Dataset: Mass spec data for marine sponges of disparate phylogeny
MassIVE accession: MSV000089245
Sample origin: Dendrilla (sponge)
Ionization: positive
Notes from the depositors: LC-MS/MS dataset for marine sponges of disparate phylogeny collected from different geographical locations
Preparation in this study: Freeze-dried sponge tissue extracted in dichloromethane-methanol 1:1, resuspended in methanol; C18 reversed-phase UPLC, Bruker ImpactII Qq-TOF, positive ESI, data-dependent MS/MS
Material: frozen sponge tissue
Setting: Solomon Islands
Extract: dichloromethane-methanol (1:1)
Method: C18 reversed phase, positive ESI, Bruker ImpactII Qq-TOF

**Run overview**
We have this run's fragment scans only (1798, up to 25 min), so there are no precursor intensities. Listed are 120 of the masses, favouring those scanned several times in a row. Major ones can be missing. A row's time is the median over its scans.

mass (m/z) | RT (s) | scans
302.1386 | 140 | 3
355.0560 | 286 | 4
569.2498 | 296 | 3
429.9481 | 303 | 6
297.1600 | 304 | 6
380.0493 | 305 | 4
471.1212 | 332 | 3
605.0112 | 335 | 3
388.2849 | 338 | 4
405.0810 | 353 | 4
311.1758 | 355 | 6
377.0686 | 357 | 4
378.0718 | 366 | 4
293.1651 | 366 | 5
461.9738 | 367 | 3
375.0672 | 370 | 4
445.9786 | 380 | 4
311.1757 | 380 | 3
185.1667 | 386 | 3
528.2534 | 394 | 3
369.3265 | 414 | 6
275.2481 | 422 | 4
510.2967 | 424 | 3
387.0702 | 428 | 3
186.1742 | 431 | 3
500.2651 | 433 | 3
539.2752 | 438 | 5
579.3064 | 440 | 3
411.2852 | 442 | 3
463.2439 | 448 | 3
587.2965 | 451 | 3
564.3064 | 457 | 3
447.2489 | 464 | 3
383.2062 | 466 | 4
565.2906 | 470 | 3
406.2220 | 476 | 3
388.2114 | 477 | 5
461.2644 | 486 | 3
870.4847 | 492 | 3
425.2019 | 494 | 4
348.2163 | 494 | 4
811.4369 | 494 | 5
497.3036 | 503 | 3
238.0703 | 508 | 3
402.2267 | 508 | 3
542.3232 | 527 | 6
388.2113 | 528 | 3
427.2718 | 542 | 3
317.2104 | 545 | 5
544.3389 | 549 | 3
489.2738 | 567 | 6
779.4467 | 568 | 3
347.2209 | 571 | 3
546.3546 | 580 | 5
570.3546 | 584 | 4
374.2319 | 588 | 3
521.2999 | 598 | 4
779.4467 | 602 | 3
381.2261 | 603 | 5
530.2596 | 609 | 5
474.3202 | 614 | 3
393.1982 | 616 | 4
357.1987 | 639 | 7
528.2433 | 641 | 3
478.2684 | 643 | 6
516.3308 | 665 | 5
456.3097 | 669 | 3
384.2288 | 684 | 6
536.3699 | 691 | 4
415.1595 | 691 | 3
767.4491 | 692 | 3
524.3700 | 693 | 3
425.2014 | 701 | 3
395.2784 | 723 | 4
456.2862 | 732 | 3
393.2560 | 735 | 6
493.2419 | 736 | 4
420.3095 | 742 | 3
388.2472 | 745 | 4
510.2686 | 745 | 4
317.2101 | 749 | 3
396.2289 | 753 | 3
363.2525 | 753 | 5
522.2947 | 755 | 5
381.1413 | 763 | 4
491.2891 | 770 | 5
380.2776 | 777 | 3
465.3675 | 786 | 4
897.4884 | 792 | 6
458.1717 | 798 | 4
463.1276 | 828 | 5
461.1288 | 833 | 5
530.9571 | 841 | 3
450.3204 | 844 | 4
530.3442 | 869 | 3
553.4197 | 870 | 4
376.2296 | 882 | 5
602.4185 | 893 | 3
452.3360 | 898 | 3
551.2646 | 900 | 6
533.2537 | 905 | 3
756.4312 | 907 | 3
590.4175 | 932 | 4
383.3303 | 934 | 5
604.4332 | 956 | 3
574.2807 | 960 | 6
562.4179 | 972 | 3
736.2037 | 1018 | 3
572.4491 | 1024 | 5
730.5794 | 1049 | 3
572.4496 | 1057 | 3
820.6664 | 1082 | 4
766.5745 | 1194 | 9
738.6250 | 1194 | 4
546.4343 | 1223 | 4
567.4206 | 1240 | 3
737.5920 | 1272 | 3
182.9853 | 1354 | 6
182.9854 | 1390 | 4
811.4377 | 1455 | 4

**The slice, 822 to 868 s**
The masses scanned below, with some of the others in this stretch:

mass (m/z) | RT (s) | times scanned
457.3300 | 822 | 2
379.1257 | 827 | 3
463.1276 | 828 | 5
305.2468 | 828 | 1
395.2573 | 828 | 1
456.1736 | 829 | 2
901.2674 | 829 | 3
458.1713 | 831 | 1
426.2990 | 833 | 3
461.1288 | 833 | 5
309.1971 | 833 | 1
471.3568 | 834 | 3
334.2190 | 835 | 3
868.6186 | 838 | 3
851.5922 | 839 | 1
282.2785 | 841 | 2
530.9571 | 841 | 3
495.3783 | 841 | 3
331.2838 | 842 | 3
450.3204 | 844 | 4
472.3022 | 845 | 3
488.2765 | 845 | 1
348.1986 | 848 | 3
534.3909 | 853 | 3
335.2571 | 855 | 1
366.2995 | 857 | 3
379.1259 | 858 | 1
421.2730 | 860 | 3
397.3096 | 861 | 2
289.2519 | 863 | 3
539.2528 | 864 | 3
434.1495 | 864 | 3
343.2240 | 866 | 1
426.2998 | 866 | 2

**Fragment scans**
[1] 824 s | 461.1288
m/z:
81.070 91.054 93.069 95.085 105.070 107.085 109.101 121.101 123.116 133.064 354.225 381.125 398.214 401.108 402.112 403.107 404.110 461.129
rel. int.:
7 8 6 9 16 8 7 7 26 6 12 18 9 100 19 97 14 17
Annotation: Ion formula C22H31BrNaO4+; adduct and structure open. This ion alone may not settle the call. Much of the strong signal is not assigned to this ion.

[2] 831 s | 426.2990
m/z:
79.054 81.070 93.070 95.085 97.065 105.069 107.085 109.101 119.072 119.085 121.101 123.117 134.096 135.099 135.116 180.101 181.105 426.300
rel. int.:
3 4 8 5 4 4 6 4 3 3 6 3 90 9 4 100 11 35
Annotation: Ion formula C27H40NO3+; adduct and structure open. Estimated probability 0.99.
Assigned peaks:
81.070 C6H9+
93.070 C7H9+
95.085 C7H11+
107.085 C8H11+
109.101 C8H13+
121.101 C9H13+
134.096 C9H12N+
180.101 C10H14NO2+
426.300 precursor

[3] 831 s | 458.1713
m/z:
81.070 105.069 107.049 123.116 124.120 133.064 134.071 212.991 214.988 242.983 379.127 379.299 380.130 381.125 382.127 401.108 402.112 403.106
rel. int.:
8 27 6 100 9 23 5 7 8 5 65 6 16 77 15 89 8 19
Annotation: Small ions: 134.071 C7H8N3+, 123.116 C9H15+, 107.049 C7H7O+, 105.069 C8H9+, 81.070 C6H9+.

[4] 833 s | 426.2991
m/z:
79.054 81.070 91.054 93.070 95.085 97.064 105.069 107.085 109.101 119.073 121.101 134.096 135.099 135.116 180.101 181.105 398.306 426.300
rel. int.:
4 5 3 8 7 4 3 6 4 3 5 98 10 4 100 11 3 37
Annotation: Ion formula C27H40NO3+; adduct and structure open. Estimated probability 0.99.
Assigned peaks:
81.070 C6H9+
93.070 C7H9+
95.085 C7H11+
97.064 C6H9O+
107.085 C8H11+
109.101 C8H13+
121.101 C9H13+
134.096 C9H12N+
180.101 C10H14NO2+
426.300 precursor

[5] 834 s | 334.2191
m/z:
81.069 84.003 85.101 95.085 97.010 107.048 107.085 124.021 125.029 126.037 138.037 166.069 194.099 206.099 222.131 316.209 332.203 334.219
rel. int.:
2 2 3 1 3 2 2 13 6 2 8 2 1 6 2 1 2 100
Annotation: Tentative composition C20H32NOS+. Estimated probability 0.68.
Assigned peaks:
81.069 C6H9+
85.101 C6H13+
95.085 C7H11+
97.010 C5H5S+
107.048 C7H7O+
107.085 C8H11+
124.021 C6H6NS+
125.029 C6H7NS+•
126.037 C6H8NS+
138.037 C7H8NS+
166.069 C9H12NS+
194.099 C11H16NS+
206.099 C12H16NS+
222.131 C13H20NS+
316.209 C20H30NS+ (loss of H2O)
334.219 precursor

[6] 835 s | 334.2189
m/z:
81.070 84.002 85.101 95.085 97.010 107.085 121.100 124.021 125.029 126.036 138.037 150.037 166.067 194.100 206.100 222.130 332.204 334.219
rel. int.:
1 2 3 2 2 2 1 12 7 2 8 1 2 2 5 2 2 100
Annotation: Tentative composition C20H32NOS+. Estimated probability 0.68.
Assigned peaks:
81.070 C6H9+
85.101 C6H13+
95.085 C7H11+
97.010 C5H5S+
107.085 C8H11+
121.100 C9H13+
124.021 C6H6NS+
125.029 C6H7NS+•
138.037 C7H8NS+
150.037 C8H8NS+
166.067 C9H12NS+
194.100 C11H16NS+
206.100 C12H16NS+
222.130 C13H20NS+
334.219 precursor

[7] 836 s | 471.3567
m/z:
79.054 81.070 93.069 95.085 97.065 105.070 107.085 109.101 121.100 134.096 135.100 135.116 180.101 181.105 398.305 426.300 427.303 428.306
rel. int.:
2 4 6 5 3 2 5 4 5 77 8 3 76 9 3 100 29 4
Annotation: Tentative composition C29H47N2O3+. Estimated probability 0.75.
Assigned peaks:
93.069 C7H9+
95.085 C7H11+
107.085 C8H11+
121.100 C9H13+
134.096 C9H12N+
180.101 C10H14NO2+
426.300 C27H40NO3+ (loss of C2H7N)

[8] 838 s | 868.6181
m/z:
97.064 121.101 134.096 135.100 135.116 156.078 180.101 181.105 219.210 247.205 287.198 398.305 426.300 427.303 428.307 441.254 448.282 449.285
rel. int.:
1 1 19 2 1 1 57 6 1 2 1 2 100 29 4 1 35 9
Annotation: Ion C54H82N3O6+, likely [2M+NH4]+ of C27H39NO3; structure open. This ion alone may not settle the call. Estimated probability 0.83.
Assigned peaks:
134.096 C9H12N+
180.101 C10H14NO2+
426.300 C27H40NO3+
448.282 C29H38NO3+

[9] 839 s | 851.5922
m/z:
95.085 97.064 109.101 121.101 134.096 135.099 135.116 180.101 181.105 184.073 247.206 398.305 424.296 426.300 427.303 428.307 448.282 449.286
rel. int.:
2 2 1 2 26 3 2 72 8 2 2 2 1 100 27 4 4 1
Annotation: Comes out with scan 8, and together they fit one molecule, C27H39NO3, as [2M+NH4]+ there and [2M+H]+ here. That would make the ion C54H79N2O6+.
Assigned peaks:
134.096 C9H12N+
180.101 C10H14NO2+
426.300 C27H40NO3+
448.282 C29H38NO3+

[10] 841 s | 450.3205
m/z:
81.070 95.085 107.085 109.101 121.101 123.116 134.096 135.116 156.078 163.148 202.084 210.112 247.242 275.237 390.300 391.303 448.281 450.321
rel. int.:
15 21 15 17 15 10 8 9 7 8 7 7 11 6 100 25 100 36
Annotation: Ion formula C26H44NO5+; adduct and structure open. Estimated probability 0.99.
Assigned peaks:
81.070 C6H9+
95.085 C7H11+
107.085 C8H11+
109.101 C8H13+
121.101 C9H13+
123.116 C9H15+
134.096 C9H12N+
135.116 C10H15+
163.148 C12H19+
210.112 C11H16NO3+
247.242 C18H31+
275.237 C19H31O+
390.300 C24H40NO3+ (loss of C2H4O2)
450.321 precursor

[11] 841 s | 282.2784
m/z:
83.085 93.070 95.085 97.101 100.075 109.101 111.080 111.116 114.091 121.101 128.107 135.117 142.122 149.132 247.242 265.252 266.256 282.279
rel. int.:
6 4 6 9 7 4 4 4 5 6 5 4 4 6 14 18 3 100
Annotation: A weak lead: FA 18:1 amide, C18H35NO, [M+H]+. Estimated probability 0.61.
Assigned peaks:
83.085 C6H11+
93.070 C7H9+
95.085 C7H11+
97.101 C7H13+
100.075 C5H10NO+
109.101 C8H13+
111.080 C7H11O+
111.116 C8H15+
114.091 C6H12NO+
121.101 C9H13+
128.107 C7H14NO+
135.117 C10H15+
142.122 C8H16NO+
149.132 C11H17+
247.242 C18H31+ (loss of H2O + NH3)
265.252 C18H33O+ (loss of NH3)
282.279 precursor

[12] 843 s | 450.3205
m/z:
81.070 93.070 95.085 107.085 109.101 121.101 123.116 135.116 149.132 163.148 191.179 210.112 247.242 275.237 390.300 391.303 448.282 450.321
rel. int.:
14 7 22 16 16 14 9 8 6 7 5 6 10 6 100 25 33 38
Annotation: Ion formula C26H44NO5+; adduct and structure open. Estimated probability 0.99.
Assigned peaks:
81.070 C6H9+
93.070 C7H9+
95.085 C7H11+
107.085 C8H11+
109.101 C8H13+
121.101 C9H13+
123.116 C9H15+
135.116 C10H15+
149.132 C11H17+
163.148 C12H19+
191.179 C14H23+
210.112 C11H16NO3+
247.242 C18H31+
275.237 C19H31O+
390.300 C24H40NO3+ (loss of C2H4O2)
450.321 precursor

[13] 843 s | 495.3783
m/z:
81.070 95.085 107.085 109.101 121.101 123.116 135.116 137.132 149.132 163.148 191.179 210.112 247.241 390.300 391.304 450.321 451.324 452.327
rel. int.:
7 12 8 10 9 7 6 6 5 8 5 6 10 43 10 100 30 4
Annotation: Tentative composition C28H51N2O5+. Estimated probability 0.51.
Assigned peaks:
81.070 C6H9+
95.085 C7H11+
107.085 C8H11+
109.101 C8H13+
121.101 C9H13+
123.116 C9H15+
135.116 C10H15+
137.132 C10H17+
149.132 C11H17+
163.148 C12H19+
191.179 C14H23+
210.112 C11H16NO3+
247.241 C18H31+
390.300 C24H40NO3+
450.321 C26H44NO5+ (loss of C2H7N)

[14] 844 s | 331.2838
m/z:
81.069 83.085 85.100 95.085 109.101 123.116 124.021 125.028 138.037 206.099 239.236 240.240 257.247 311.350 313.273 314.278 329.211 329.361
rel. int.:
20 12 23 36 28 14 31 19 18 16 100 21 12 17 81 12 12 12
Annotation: Ion C19H39O4+, likely [M+H]+ of C19H38O4; structure open. Estimated probability 0.90.
Assigned peaks:
81.069 C6H9+
83.085 C6H11+
85.100 C6H13+
95.085 C7H11+
109.101 C8H13+
123.116 C9H15+
239.236 C16H31O+ (loss of C3H8O3)
257.247 C16H33O2+ (loss of C3H6O2)
313.273 C19H37O3+ (loss of H2O)

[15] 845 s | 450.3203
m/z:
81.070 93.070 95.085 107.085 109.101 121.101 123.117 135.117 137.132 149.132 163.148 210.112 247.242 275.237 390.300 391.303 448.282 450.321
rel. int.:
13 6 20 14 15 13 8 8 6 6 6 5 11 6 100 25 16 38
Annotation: Ion formula C26H44NO5+; adduct and structure open. Estimated probability 0.99.
Assigned peaks:
81.070 C6H9+
93.070 C7H9+
95.085 C7H11+
107.085 C8H11+
109.101 C8H13+
121.101 C9H13+
123.117 C9H15+
135.117 C10H15+
137.132 C10H17+
149.132 C11H17+
163.148 C12H19+
210.112 C11H16NO3+
247.242 C18H31+
275.237 C19H31O+
390.300 C24H40NO3+ (loss of C2H4O2)
450.321 precursor

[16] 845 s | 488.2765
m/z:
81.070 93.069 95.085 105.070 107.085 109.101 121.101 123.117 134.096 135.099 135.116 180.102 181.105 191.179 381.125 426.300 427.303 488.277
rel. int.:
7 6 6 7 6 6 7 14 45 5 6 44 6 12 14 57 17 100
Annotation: Ion formula C26H43KNO5+; adduct and structure open. This ion alone may not settle the call. Estimated probability 0.94.
Assigned peaks:
81.070 C6H9+
93.069 C7H9+
95.085 C7H11+
105.070 C8H9+
107.085 C8H11+
109.101 C8H13+
121.101 C9H13+
123.117 C9H15+
134.096 C9H12N+
135.116 C10H15+
180.102 C10H14NO2+
191.179 C14H23+
488.277 precursor

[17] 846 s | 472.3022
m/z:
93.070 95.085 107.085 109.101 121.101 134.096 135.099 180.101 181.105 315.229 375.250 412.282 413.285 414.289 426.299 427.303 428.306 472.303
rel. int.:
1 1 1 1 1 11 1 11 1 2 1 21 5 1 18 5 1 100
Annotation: Ion C26H43NNaO5+, likely [M+Na]+ of C26H43NO5; structure open. This scan alone may not settle the call. Estimated probability 0.91.
Assigned peaks:
93.070 C7H9+
95.085 C7H11+
109.101 C8H13+
121.101 C9H13+
134.096 C9H12N+
180.101 C10H14NO2+
315.229 C19H32NaO2+
412.282 C24H39NNaO3+ (loss of C2H4O2)
472.303 precursor

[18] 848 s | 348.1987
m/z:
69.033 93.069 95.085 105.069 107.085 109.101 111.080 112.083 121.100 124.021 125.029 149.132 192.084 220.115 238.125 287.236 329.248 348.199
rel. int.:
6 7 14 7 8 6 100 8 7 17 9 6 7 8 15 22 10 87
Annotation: Tentative formulas, best first: C20H30NO2S+, score 0.61. The first would be C20H29NO2S as [M+H]+. Assuming C20H30NO2S+: assigned ions: 238.125 C13H20NOS+, 220.115 C13H18NS+, 192.084 C11H14NS+, 149.132 C11H17+, 124.021 C6H6NS+, 121.100 C9H13+, 111.080 C7H11O+, 109.101 C8H13+, 107.085 C8H11+, 105.069 C8H9+, 95.085 C7H11+, 93.069 C7H9+, 69.033 C4H5O+.

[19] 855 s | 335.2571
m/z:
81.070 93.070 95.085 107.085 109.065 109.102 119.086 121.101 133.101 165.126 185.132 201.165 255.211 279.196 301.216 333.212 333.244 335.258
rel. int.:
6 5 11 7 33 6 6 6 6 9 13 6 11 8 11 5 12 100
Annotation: Tentative composition C21H35O3+. Estimated probability 0.87.
Ranked candidates for C21H34O3 [M+H]+:
Plakortone B, CCC=CC(CC)CC(C)=CC1(CC)CC2(CC)OC(=O)CC2O1: 0.14
CC=CCC(CC)CC(C)=CC1(CC)CC2(CC)OC(=O)CC2O1: 0.12
something else: 0.74
Assigned peaks:
81.070 C6H9+
93.070 C7H9+
95.085 C7H11+
107.085 C8H11+
109.065 C7H9O+
109.102 C8H13+
119.086 C9H11+
121.101 C9H13+
133.101 C10H13+
165.126 C11H17O+
255.211 C19H27+
279.196 C17H27O3+ (loss of C4H8)
301.216 C20H29O2+
335.258 precursor

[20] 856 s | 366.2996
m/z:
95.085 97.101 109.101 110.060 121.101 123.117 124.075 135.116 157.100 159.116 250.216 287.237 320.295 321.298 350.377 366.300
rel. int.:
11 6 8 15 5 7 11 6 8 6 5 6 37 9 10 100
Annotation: Ion C22H40NO3+, likely [M+H]+ of C22H39NO3; structure open. Estimated probability 0.74.
Assigned peaks:
95.085 C7H11+
97.101 C7H13+
109.101 C8H13+
110.060 C6H8NO+
121.101 C9H13+
123.117 C9H15+
124.075 C7H10NO+
135.116 C10H15+
157.100 C12H13+
159.116 C12H15+
250.216 C16H28NO+
287.237 C20H31O+
320.295 C21H38NO+ (loss of CH2O2)
366.300 precursor

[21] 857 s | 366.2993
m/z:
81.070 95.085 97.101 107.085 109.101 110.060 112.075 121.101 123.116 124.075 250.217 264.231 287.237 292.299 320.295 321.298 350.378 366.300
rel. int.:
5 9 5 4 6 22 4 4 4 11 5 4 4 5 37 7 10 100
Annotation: Ion C22H40NO3+, likely [M+H]+ of C22H39NO3; structure open. Estimated probability 0.75.
Assigned peaks:
81.070 C6H9+
95.085 C7H11+
97.101 C7H13+
107.085 C8H11+
109.101 C8H13+
110.060 C6H8NO+
112.075 C6H10NO+
121.101 C9H13+
123.116 C9H15+
124.075 C7H10NO+
264.231 C17H30NO+
287.237 C20H31O+
292.299 C20H38N+ (loss of C2H2O3)
320.295 C21H38NO+ (loss of CH2O2)
366.300 precursor

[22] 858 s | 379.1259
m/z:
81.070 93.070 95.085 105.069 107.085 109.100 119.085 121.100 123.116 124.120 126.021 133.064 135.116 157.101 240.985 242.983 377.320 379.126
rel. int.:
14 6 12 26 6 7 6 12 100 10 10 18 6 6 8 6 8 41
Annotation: Small ions: 157.101 C12H13+, 135.116 C10H15+, 123.116 C9H15+, 121.100 C9H13+, 119.085 C9H11+, 109.100 C8H13+, 107.085 C8H11+, 105.069 C8H9+, 95.085 C7H11+, 93.070 C7H9+, 81.070 C6H9+. Tentative formulas, best first: C19H18F3N2O3+, score 0.44.

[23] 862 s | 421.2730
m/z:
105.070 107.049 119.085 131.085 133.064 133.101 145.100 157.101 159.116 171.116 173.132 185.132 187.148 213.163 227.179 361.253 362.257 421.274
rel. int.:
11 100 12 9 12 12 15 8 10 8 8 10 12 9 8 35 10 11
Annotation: Tentative composition C28H37O3+. Estimated probability 0.77.
Assigned peaks:
105.070 C8H9+
107.049 C7H7O+
119.085 C9H11+
131.085 C10H11+
133.064 C9H9O+
133.101 C10H13+
145.100 C11H13+
157.101 C12H13+
159.116 C12H15+
171.116 C13H15+
173.132 C13H17+
185.132 C14H17+
187.148 C14H19+
213.163 C16H21+
227.179 C17H23+
361.253 C26H33O+ (loss of C2H4O2)
421.274 precursor

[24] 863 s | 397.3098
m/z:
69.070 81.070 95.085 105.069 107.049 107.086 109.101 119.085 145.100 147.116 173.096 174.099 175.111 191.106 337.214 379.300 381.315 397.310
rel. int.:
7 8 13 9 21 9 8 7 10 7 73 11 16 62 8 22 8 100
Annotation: Ion C27H41O2+, likely [M+H]+ of C27H40O2; structure open. Estimated probability 0.83. Likely class: Steroids and steroid derivatives.
Ranked candidates for C27H40O2 [M+H]+:
CC(C)=CCCC(C)C1CCC2C3=C(CCC21C)C1(C)CCC(O)CC1=CC3=O (in silico): 0.13
something else: 0.87
Assigned peaks:
69.070 C5H9+
81.070 C6H9+
95.085 C7H11+
105.069 C8H9+
107.049 C7H7O+
107.086 C8H11+
109.101 C8H13+
119.085 C9H11+
145.100 C11H13+
147.116 C11H15+
173.096 C12H13O+
175.111 C12H15O+
191.106 C12H15O2+
379.300 C27H39O+ (loss of H2O)
397.310 precursor

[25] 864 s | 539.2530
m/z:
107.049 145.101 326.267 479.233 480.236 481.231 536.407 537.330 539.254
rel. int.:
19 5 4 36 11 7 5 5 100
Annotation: Neutral losses: C2H4O2 to 479.233. Small ions: 145.101 C11H13+, 107.049 C7H7O+.

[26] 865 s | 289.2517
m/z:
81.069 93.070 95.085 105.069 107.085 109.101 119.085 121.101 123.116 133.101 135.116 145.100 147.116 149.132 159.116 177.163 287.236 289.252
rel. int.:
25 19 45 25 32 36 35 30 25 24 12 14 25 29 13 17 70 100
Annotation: Ion formula C20H33O+; adduct and structure open. Estimated probability 1.00.
Assigned peaks:
81.069 C6H9+
93.070 C7H9+
95.085 C7H11+
105.069 C8H9+
107.085 C8H11+
109.101 C8H13+
119.085 C9H11+
121.101 C9H13+
123.116 C9H15+
133.101 C10H13+
135.116 C10H15+
145.100 C11H13+
147.116 C11H15+
149.132 C11H17+
159.116 C12H15+
177.163 C13H21+
289.252 precursor

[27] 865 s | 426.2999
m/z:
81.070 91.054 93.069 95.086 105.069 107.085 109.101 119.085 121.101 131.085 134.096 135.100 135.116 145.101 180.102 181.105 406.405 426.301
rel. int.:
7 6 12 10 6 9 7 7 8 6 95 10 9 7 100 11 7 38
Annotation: Ion C27H40NO3+, likely [M+H]+ of C27H39NO3; structure open. Estimated probability 0.89.
Ranked candidates for C27H39NO3 [M+H]+:
Spongidepsin, C#CCCCC1CC(C)CCC(C)CC(C)C(=O)N(C)C(Cc2ccccc2)C(=O)O1: 0.44
something else: 0.56
Assigned peaks:
81.070 C6H9+
91.054 C7H7+
93.069 C7H9+
95.086 C7H11+
105.069 C8H9+
107.085 C8H11+
109.101 C8H13+
119.085 C9H11+
121.101 C9H13+
131.085 C10H11+
134.096 C9H12N+
135.116 C10H15+
145.101 C11H13+
180.102 C10H14NO2+
426.301 precursor

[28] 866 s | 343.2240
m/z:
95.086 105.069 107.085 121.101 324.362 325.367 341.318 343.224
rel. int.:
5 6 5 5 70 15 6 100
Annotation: Ion formula C20H32NaO3+; adduct and structure open. This scan alone may not settle the call.

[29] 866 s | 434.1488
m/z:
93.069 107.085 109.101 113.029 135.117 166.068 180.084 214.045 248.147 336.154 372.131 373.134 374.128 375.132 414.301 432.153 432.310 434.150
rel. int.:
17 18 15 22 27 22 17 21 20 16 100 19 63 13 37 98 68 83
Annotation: Neutral losses: C2H4O2 to 374.128. Small ions: 135.117 C10H15+, 109.101 C8H13+, 107.085 C8H11+, 93.069 C7H9+.

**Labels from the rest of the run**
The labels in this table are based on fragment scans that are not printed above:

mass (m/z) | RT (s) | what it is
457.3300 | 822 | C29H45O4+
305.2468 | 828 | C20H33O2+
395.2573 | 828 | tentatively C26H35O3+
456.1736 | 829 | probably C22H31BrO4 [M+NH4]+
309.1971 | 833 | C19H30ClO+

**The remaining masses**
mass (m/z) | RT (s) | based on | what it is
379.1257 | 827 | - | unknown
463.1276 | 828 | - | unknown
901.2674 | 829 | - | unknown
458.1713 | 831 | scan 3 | unknown
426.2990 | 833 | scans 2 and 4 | C27H40NO3+
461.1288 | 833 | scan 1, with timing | probably [M+Na]+ of the molecule that gives 456.1736 (C22H31BrO4)
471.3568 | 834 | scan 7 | tentatively C29H47N2O3+
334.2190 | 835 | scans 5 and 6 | tentatively C20H32NOS+
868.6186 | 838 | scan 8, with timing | probably [2M+NH4]+ of the molecule that gives 851.5922 (C27H39NO3)
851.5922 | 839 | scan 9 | probably C27H39NO3 [2M+H]+
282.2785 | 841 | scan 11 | tentatively FA 18:1 amide, C18H35NO [M+H]+, usually a lab contaminant
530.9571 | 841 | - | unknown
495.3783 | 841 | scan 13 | tentatively C28H51N2O5+
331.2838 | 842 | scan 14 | probably C19H38O4 [M+H]+
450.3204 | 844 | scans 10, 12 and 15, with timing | probably [M+H]+ of the molecule that gives 472.3022 (C26H43NO5)
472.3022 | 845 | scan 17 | probably C26H43NO5 [M+Na]+
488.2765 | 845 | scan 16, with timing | probably [M+K]+ of the molecule that gives 472.3022 (C26H43NO5)
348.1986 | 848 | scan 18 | unknown
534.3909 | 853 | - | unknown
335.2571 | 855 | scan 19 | tentatively C21H35O3+
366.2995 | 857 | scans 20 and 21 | probably C22H39NO3 [M+H]+
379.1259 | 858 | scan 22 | unknown
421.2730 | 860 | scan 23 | tentatively C28H37O3+
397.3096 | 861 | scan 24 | probably C27H40O2 [M+H]+
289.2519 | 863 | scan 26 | C20H33O+
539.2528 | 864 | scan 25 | unknown
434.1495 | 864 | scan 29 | unknown
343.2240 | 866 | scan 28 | probably C20H32NaO3+
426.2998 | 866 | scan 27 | probably C27H39NO3 [M+H]+

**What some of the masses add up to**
- At 829 s, 2 masses probably come from one molecule, C22H31BrO4: 456.1736 [M+NH4]+ and 461.1288 [M+Na]+.
- At 839 s, 2 masses probably come from one molecule, C27H39NO3: 851.5922 [2M+H]+ and 868.6186 [2M+NH4]+.
- At 845 s, 3 masses probably come from one molecule, C26H43NO5: 472.3022 [M+Na]+, 450.3204 [M+H]+ and 488.2765 [M+K]+.